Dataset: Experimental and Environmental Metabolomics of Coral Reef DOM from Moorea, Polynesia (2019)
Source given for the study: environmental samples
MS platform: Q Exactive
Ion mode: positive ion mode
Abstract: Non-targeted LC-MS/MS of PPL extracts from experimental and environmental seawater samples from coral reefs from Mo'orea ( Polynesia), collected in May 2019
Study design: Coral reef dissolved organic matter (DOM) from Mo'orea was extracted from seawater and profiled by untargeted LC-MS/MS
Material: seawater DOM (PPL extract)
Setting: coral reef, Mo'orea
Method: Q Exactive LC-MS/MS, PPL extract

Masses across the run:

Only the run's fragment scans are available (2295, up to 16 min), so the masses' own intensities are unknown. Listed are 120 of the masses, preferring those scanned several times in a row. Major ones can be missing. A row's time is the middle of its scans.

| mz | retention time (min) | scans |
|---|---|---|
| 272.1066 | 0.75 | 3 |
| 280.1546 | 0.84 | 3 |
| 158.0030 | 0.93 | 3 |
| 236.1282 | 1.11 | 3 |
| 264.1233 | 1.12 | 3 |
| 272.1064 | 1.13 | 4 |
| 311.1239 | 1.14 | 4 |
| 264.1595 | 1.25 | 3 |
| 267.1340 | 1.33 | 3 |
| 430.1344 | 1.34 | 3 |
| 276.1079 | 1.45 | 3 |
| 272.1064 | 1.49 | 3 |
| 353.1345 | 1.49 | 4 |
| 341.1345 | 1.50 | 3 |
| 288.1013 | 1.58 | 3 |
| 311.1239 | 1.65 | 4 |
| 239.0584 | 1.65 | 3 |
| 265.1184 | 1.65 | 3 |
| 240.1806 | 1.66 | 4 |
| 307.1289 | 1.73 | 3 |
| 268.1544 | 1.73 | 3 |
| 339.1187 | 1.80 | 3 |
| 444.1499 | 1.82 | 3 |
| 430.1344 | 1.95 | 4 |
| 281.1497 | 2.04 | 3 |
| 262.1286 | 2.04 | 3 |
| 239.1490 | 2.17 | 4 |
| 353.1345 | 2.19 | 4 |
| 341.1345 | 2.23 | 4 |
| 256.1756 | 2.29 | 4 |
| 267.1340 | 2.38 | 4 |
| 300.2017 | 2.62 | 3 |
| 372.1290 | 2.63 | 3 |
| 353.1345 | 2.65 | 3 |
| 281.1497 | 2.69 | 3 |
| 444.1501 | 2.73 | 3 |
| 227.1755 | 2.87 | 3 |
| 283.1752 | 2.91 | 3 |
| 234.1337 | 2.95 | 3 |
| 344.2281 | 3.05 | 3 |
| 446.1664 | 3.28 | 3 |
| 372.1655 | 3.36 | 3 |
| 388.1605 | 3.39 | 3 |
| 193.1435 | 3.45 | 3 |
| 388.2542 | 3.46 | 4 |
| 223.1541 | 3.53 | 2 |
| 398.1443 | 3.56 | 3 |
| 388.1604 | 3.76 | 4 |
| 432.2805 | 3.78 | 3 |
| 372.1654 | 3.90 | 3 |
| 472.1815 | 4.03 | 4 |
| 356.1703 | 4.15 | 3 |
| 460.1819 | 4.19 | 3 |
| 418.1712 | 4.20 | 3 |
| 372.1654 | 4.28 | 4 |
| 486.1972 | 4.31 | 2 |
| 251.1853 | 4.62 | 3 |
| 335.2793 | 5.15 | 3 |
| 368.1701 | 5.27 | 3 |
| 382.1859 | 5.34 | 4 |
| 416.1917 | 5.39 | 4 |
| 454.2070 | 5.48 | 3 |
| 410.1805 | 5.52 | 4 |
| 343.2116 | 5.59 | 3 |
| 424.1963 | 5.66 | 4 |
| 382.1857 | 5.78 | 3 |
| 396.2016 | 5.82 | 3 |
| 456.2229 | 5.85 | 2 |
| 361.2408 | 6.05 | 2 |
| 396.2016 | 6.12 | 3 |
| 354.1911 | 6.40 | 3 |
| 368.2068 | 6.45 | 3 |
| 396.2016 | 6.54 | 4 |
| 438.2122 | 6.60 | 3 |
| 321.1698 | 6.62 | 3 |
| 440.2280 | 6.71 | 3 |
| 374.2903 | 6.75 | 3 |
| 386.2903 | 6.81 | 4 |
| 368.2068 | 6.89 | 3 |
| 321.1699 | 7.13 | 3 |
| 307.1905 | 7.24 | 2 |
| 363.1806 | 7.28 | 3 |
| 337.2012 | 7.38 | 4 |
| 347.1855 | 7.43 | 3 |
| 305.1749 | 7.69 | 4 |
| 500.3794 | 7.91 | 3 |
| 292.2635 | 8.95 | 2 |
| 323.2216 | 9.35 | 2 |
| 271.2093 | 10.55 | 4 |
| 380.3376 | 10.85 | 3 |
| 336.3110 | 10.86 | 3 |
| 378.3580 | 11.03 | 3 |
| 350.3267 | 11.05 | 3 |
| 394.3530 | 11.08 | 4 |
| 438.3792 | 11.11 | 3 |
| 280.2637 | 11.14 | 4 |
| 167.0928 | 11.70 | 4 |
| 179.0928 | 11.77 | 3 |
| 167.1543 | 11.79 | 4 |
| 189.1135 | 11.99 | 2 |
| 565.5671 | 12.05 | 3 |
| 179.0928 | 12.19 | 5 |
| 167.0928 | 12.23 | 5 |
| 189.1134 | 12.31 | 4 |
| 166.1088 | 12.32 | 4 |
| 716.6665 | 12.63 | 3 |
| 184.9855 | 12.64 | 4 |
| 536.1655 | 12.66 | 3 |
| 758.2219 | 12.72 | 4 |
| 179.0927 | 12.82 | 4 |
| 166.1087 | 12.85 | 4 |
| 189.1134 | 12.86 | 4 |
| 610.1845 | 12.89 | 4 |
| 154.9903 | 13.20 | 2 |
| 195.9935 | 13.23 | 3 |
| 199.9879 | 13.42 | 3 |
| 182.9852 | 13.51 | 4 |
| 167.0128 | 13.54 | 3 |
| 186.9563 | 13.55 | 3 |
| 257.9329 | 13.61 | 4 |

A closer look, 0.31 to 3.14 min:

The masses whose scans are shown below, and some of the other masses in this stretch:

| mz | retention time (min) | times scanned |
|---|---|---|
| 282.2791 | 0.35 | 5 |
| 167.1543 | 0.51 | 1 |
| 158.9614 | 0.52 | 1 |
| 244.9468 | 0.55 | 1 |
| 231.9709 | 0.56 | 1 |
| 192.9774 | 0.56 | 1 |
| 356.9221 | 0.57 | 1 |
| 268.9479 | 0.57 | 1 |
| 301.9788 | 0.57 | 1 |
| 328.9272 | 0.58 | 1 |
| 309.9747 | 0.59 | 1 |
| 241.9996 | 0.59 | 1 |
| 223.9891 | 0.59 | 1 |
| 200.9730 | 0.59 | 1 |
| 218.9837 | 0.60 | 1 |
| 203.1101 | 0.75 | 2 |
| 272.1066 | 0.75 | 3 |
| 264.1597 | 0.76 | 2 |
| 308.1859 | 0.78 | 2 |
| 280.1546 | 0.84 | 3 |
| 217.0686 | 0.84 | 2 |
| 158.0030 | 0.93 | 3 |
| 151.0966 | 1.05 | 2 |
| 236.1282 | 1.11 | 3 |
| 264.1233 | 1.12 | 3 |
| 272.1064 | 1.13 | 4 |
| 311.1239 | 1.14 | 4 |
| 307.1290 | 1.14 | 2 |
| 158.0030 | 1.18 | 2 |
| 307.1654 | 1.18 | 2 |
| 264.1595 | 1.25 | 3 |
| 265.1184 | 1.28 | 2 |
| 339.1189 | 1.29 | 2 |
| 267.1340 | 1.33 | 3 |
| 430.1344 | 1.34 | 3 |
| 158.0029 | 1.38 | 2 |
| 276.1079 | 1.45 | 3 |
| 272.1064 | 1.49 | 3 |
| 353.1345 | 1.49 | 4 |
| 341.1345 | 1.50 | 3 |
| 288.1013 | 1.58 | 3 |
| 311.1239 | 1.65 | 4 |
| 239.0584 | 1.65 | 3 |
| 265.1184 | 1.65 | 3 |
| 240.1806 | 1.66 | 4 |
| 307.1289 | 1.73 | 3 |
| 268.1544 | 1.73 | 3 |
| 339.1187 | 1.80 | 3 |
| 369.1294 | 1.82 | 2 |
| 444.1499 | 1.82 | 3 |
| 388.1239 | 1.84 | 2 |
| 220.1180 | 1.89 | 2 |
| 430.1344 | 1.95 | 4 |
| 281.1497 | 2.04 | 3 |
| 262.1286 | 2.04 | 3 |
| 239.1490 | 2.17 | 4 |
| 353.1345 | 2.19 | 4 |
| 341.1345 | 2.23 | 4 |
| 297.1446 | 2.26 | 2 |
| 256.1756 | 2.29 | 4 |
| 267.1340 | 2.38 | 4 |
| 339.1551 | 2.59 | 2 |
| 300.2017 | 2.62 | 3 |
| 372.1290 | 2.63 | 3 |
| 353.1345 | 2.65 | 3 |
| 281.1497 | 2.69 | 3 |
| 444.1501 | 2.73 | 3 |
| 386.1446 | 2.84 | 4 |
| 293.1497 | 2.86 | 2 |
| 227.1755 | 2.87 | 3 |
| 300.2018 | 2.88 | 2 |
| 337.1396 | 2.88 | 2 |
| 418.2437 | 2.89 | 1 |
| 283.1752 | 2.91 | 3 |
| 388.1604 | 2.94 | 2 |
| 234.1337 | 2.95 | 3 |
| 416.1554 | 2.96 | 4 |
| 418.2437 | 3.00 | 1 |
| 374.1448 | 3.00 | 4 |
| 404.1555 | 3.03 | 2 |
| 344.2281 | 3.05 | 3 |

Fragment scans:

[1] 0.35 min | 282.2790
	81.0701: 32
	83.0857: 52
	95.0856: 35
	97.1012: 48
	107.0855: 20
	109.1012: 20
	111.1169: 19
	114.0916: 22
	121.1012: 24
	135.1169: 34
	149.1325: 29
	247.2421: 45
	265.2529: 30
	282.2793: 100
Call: A weak lead: FA 18:1 amide, C18H35NO, [M+H]+.
Peak assignments: 81.0701 C6H9+ | 83.0857 C6H11+ | 95.0856 C7H11+ | 97.1012 C7H13+ | 107.0855 C8H11+ | 109.1012 C8H13+ | 111.1169 C8H15+ | 114.0916 C6H12NO+ | 121.1012 C9H13+ | 135.1169 C10H15+ | 149.1325 C11H17+ | 247.2421 C18H31+ (H2O + NH3 lost) | 265.2529 C18H33O+ (NH3 lost) | 282.2793 precursor

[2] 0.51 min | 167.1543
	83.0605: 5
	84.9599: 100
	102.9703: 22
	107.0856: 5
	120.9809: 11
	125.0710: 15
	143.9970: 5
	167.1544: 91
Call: Tentative composition C10H19N2+. The call may need more than this one scan. Some main peaks are unassigned, so the spectrum may be mixed.

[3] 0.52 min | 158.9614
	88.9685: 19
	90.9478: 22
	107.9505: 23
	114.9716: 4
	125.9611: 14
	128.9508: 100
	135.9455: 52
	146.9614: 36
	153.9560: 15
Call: Likely salt cluster ion.

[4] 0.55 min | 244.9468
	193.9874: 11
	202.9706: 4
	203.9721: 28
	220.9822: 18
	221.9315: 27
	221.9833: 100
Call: Likely inorganic or metal-containing ion.

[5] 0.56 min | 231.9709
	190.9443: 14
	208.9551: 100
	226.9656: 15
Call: Likely inorganic or metal-containing ion.

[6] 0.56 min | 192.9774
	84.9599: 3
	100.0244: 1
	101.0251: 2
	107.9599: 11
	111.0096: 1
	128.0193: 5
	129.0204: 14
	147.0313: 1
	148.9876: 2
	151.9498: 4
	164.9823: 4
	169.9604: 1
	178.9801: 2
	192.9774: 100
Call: Likely calcium adduct ion: CaC3H4N3O3Na+. A better scan would help confirm this.

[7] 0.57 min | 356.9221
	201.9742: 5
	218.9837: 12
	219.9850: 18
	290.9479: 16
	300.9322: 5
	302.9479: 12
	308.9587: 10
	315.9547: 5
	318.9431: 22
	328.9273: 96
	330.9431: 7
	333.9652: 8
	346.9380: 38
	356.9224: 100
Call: Likely inorganic or metal-containing ion.

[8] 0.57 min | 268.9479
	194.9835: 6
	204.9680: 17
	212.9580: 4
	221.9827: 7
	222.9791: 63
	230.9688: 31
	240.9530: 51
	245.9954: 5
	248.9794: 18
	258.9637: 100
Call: Likely inorganic or metal-containing ion.

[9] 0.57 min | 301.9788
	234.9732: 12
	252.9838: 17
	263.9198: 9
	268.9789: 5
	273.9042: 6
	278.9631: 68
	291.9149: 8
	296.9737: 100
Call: Likely inorganic or metal-containing ion.

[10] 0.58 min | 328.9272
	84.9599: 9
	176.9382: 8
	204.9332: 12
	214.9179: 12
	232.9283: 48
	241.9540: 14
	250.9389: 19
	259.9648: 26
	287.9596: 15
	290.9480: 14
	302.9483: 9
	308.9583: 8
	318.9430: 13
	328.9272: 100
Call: Likely inorganic or metal-containing ion.

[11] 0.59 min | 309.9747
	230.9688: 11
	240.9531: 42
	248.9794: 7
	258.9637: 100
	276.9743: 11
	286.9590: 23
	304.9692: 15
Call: Likely inorganic or metal-containing ion.

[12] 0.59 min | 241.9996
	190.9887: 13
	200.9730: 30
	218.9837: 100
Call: Likely inorganic or metal-containing ion.

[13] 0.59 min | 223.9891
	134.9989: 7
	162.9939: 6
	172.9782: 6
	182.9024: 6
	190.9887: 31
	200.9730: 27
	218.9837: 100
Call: Likely metal adduct ion.

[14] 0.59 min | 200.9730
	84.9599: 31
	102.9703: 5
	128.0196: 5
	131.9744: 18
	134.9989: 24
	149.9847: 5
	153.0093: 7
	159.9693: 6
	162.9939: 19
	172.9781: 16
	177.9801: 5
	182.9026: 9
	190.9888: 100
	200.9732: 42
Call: Likely calcium adduct ion: CaC8H3NO3+.

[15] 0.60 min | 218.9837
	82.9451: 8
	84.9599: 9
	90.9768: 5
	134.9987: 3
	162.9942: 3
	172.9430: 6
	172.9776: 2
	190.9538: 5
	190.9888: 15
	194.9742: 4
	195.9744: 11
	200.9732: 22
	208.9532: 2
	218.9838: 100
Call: Likely inorganic or metal-containing ion.

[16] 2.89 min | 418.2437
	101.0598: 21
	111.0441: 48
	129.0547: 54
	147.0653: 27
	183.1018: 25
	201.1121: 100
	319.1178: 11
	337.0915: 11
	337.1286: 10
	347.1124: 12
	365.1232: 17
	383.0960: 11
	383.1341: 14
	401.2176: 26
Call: Ion formula C20H36NO8+; adduct and structure open.
Peak assignments: 101.0598 C5H9O2+ | 111.0441 C6H7O2+ | 129.0547 C6H9O3+ | 147.0653 C6H11O4+ | 183.1018 C10H15O3+ | 201.1121 C10H17O4+ | 401.2176 C20H33O8+ (NH3 lost)

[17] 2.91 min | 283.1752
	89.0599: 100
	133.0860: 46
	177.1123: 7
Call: [M+H]+, C12H26O7, OCCOCCOCCOCCOCCOCCO, Hexaethylene glycol [level 2]. (Organic oxygen compounds / Organooxygen compounds).
Peak assignments: 89.0599 C4H9O2+ (*CCOCCO) | 133.0860 C6H13O3+ (*CCOCCOCCO) | 177.1123 C8H17O4+ (*CCOCCOCCOCCO)

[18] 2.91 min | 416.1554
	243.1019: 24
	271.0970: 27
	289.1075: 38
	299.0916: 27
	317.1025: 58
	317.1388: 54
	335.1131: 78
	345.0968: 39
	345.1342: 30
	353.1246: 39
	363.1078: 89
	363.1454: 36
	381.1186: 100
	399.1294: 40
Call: C18H26NO10+; most likely C18H22O10 as [M+NH4]+. No structure assigned.
Peak assignments: 243.1019 C15H15O3+ | 271.0970 C16H15O4+ | 289.1075 C16H17O5+ | 299.0916 C17H15O5+ | 317.1025 C17H17O6+ | 335.1131 C17H19O7+ | 345.0968 C18H17O7+ | 353.1246 C17H21O8+ (CH5NO2 lost) | 363.1078 C18H19O8+ (2 H2O + NH3 lost) | 381.1186 C18H21O9+ (H2O + NH3 lost) | 399.1294 C18H23O10+ (NH3 lost)

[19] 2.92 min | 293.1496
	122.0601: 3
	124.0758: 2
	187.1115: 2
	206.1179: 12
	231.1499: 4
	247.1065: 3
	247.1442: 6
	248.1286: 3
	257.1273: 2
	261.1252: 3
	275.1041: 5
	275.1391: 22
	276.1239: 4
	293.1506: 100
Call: Ion formula C15H21N2O4+; adduct and structure open.
Peak assignments: 122.0601 C7H8NO+ | 124.0758 C7H10NO+ | 187.1115 C13H15O+ | 206.1179 C12H16NO2+ (C3H5NO2 lost) | 231.1499 C14H19N2O+ (CH2O3 lost) | 247.1442 C14H19N2O2+ (CH2O2 lost) | 248.1286 C14H18NO3+ (CH3NO lost) | 275.1391 C15H19N2O3+ (H2O lost) | 276.1239 C15H18NO4+ (NH3 lost) | 293.1506 precursor

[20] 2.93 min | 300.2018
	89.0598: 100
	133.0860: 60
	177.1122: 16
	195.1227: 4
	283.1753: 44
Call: Elutes with scan 17, and together they fit one molecule, C12H26O7, as [M+H]+ there and [M+NH4]+ here. Hexaethylene glycol, OCCOCCOCCOCCOCCOCCO; C12H26O7, [M+NH4]+. No standard was run. Class: Organooxygen compounds.
Possible structures for C12H26O7 [M+NH4]+ (probability): Hexaethylene glycol, OCCOCCOCCOCCOCCOCCO, p=95% | none of these, p=5%
Peak assignments: 89.0598 C4H9O2+ (*CCOCCO) | 133.0860 C6H13O3+ (*CCOCCOCCO) | 195.1227 C8H19O5+ (*OCCOCCOCCOCCO) | 283.1753 C12H27O7+ (NH3 lost)

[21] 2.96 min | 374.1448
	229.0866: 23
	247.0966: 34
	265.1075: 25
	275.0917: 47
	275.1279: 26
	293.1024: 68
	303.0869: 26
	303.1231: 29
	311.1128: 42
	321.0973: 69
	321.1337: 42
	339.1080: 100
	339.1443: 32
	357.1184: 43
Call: C16H24NO9+; most likely C16H20O9 as [M+NH4]+. No structure assigned.
Peak assignments: 229.0866 C14H13O3+ | 247.0966 C14H15O4+ | 265.1075 C14H17O5+ | 275.0917 C15H15O5+ | 293.1024 C15H17O6+ | 303.0869 C16H15O6+ | 311.1128 C15H19O7+ (CH5NO2 lost) | 321.0973 C16H17O7+ (2 H2O + NH3 lost) | 339.1080 C16H19O8+ (H2O + NH3 lost) | 357.1184 C16H21O9+ (NH3 lost)

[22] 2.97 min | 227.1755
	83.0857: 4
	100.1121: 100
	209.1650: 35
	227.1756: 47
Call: Ion formula C12H23N2O2+; adduct and structure open.
Peak assignments: 83.0857 C6H11+ | 100.1121 C6H14N+ | 209.1650 C12H21N2O+ (H2O lost) | 227.1756 precursor

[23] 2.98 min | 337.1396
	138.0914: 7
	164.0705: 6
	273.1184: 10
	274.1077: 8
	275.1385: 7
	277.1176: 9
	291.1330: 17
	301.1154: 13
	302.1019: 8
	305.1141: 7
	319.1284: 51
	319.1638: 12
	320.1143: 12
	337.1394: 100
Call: Ion formula C16H21N2O6+; adduct and structure open.
Peak assignments: 138.0914 C8H12NO+ | 164.0705 C9H10NO2+ | 274.1077 C15H16NO4+ (CH5NO2 lost) | 275.1385 C15H19N2O3+ (CH2O3 lost) | 277.1176 C14H17N2O4+ (C2H4O2 lost) | 302.1019 C16H16NO5+ (H2O + NH3 lost) | 305.1141 C15H17N2O5+ (CH4O lost) | 319.1284 C16H19N2O5+ (H2O lost) | 320.1143 C16H18NO6+ (NH3 lost) | 337.1394 precursor

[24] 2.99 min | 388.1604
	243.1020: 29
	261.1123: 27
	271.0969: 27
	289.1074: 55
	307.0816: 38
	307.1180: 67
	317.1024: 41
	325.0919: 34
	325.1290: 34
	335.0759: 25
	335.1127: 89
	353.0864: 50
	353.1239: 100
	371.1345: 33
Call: C17H26NO9+; most likely C17H22O9 as [M+NH4]+. No structure assigned.
Peak assignments: 243.1020 C15H15O3+ | 261.1123 C15H17O4+ | 271.0969 C16H15O4+ | 289.1074 C16H17O5+ | 307.0816 C15H15O7+ | 307.1180 C16H19O6+ | 317.1024 C17H17O6+ | 325.0919 C15H17O8+ | 325.1290 C16H21O7+ (CH5NO2 lost) | 335.1127 C17H19O7+ (2 H2O + NH3 lost) | 353.1239 C17H21O8+ (H2O + NH3 lost) | 371.1345 C17H23O9+ (NH3 lost)

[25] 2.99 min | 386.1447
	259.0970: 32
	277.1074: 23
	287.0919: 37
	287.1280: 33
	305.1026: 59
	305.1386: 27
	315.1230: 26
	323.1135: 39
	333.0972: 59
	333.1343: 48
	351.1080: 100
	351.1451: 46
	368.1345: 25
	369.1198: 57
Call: Ion formula C17H24NO9+; adduct and structure open.
Peak assignments: 259.0970 C15H15O4+ | 277.1074 C15H17O5+ | 287.0919 C16H15O5+ | 305.1026 C16H17O6+ | 323.1135 C16H19O7+ (CH5NO2 lost) | 333.0972 C17H17O7+ (2 H2O + NH3 lost) | 351.1080 C17H19O8+ (H2O + NH3 lost) | 368.1345 C17H22NO8+ (H2O lost)

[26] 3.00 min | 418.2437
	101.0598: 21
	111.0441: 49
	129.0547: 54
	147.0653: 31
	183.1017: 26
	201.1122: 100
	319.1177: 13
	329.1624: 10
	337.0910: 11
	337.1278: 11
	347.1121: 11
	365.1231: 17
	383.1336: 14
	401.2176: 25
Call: Ion formula C20H36NO8+; adduct and structure open.
Peak assignments: 101.0598 C5H9O2+ | 111.0441 C6H7O2+ | 129.0547 C6H9O3+ | 147.0653 C6H11O4+ | 183.1017 C10H15O3+ | 201.1122 C10H17O4+ | 401.2176 C20H33O8+ (NH3 lost)

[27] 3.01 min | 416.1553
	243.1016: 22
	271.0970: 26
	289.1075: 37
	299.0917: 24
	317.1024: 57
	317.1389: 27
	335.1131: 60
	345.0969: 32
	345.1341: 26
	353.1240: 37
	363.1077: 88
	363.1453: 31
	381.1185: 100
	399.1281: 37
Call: C18H26NO10+; most likely C18H22O10 as [M+NH4]+. No structure assigned.
Peak assignments: 243.1016 C15H15O3+ | 271.0970 C16H15O4+ | 289.1075 C16H17O5+ | 299.0917 C17H15O5+ | 317.1024 C17H17O6+ | 335.1131 C17H19O7+ | 345.0969 C18H17O7+ | 353.1240 C17H21O8+ (CH5NO2 lost) | 363.1077 C18H19O8+ (2 H2O + NH3 lost) | 381.1185 C18H21O9+ (H2O + NH3 lost) | 399.1281 C18H23O10+ (NH3 lost)

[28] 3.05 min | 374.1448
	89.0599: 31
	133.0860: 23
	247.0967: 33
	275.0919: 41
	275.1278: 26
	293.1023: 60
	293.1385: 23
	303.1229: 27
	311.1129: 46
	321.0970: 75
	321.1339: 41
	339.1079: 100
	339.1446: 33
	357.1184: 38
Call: C16H24NO9+; most likely C16H20O9 as [M+NH4]+. No structure assigned.
Peak assignments: 89.0599 C4H9O2+ | 133.0860 C6H13O3+ | 247.0967 C14H15O4+ | 275.0919 C15H15O5+ | 293.1023 C15H17O6+ | 311.1129 C15H19O7+ (CH5NO2 lost) | 321.0970 C16H17O7+ (2 H2O + NH3 lost) | 339.1079 C16H19O8+ (H2O + NH3 lost) | 357.1184 C16H21O9+ (NH3 lost)

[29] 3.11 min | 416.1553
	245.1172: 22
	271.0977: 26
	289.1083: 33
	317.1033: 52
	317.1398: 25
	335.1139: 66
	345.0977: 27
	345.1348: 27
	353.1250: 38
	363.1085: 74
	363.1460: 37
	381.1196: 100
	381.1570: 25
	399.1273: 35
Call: C18H26NO10+; most likely C18H22O10 as [M+NH4]+. No structure assigned.
Peak assignments: 245.1172 C15H17O3+ | 271.0977 C16H15O4+ | 289.1083 C16H17O5+ | 317.1033 C17H17O6+ | 335.1139 C17H19O7+ | 345.0977 C18H17O7+ | 363.1085 C18H19O8+ (2 H2O + NH3 lost) | 381.1196 C18H21O9+ (H2O + NH3 lost) | 399.1273 C18H23O10+ (NH3 lost)

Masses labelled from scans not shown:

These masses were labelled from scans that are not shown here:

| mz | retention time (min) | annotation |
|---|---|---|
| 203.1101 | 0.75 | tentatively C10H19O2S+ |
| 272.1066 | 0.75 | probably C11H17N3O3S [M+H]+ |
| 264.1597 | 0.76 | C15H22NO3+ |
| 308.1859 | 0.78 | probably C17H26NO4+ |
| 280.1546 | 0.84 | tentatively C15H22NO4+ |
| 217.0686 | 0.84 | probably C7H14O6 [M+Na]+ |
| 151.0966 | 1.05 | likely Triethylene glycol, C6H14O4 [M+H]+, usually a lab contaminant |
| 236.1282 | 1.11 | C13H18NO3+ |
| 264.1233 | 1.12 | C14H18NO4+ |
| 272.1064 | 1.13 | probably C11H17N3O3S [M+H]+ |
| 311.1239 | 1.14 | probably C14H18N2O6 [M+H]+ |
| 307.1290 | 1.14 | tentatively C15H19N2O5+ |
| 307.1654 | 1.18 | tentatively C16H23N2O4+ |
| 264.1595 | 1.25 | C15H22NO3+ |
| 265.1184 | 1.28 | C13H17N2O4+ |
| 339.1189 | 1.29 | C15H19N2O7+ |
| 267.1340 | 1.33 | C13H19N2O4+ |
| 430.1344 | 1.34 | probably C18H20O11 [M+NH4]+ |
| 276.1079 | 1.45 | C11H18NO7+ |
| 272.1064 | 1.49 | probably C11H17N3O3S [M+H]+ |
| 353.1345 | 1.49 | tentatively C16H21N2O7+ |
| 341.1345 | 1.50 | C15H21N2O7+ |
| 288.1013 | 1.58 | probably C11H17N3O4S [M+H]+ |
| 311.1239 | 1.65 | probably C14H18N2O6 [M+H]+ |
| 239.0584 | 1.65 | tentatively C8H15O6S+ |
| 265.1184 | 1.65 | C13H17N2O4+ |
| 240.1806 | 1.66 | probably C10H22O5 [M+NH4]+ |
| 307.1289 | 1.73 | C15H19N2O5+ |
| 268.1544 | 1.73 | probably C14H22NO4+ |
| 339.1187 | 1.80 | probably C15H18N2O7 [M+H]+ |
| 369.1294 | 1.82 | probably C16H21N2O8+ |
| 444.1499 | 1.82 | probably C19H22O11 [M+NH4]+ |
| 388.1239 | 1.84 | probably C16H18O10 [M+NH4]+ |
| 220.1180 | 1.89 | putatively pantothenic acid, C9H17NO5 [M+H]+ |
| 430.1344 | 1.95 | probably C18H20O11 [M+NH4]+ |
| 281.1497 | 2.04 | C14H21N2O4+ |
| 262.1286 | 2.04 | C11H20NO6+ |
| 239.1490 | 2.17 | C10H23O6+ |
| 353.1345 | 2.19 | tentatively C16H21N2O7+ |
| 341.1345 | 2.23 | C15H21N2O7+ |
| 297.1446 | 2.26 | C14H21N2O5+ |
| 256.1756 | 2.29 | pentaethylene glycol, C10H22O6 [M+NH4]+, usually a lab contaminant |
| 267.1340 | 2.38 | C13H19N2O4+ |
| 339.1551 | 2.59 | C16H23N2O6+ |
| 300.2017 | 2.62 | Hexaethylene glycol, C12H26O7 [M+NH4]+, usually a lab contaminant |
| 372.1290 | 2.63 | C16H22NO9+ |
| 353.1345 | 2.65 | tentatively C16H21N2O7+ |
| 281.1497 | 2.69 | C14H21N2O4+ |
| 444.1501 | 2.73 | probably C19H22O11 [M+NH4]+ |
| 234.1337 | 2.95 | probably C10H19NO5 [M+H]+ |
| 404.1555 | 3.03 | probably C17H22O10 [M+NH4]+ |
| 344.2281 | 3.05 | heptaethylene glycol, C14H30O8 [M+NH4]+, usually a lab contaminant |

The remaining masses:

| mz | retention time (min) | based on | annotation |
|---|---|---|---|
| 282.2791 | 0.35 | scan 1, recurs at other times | tentatively FA 18:1 amide, C18H35NO [M+H]+, usually a lab contaminant (perhaps background, or a peak's tail) |
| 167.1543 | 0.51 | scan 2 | tentatively C10H19N2+ (the spectrum may be mixed) |
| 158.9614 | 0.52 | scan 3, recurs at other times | probably a salt cluster ion (perhaps background, or a peak's tail) |
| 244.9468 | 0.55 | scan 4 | probably an inorganic or metal-containing ion |
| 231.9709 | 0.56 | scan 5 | probably an inorganic or metal-containing ion |
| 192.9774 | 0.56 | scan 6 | probably a calcium adduct ion |
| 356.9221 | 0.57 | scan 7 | probably an inorganic or metal-containing ion |
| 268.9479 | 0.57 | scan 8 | probably an inorganic or metal-containing ion |
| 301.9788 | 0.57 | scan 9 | probably an inorganic or metal-containing ion |
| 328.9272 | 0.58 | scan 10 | probably an inorganic or metal-containing ion |
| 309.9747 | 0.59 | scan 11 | probably an inorganic or metal-containing ion |
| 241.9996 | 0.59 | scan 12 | probably an inorganic or metal-containing ion |
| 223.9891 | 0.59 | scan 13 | probably a metal adduct ion |
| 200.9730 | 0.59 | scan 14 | probably a calcium adduct ion |
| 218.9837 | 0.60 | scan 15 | probably an inorganic or metal-containing ion |
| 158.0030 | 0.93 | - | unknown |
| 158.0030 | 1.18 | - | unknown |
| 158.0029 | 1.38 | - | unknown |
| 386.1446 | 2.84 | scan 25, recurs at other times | C17H24NO9+ (perhaps background, or a peak's tail) |
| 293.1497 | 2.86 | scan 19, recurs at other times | C15H21N2O4+ (perhaps background, or a peak's tail) |
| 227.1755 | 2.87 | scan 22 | C12H23N2O2+ |
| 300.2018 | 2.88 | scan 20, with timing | probably [M+NH4]+ of the molecule that gives 283.1752 (putatively Hexaethylene glycol), usually a lab contaminant |
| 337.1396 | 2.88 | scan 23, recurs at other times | C16H21N2O6+ (perhaps background, or a peak's tail) |
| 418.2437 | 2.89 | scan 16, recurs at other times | C20H36NO8+ (perhaps background, or a peak's tail) |
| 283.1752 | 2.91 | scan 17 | putatively Hexaethylene glycol, C12H26O7 [M+H]+, usually a lab contaminant |
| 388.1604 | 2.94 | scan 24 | probably C17H22O9 [M+NH4]+ |
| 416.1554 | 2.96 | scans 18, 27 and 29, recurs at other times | probably C18H22O10 [M+NH4]+ (perhaps background, or a peak's tail) |
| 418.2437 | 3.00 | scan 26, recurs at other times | C20H36NO8+ (perhaps background, or a peak's tail) |
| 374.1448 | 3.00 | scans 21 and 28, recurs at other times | probably C16H20O9 [M+NH4]+ (perhaps background, or a peak's tail) |

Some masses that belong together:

- At 2.91 min, 2 masses probably come from one molecule, putatively Hexaethylene glycol (C12H26O7), usually a lab contaminant: 283.1752 [M+H]+ and 300.2018 [M+NH4]+.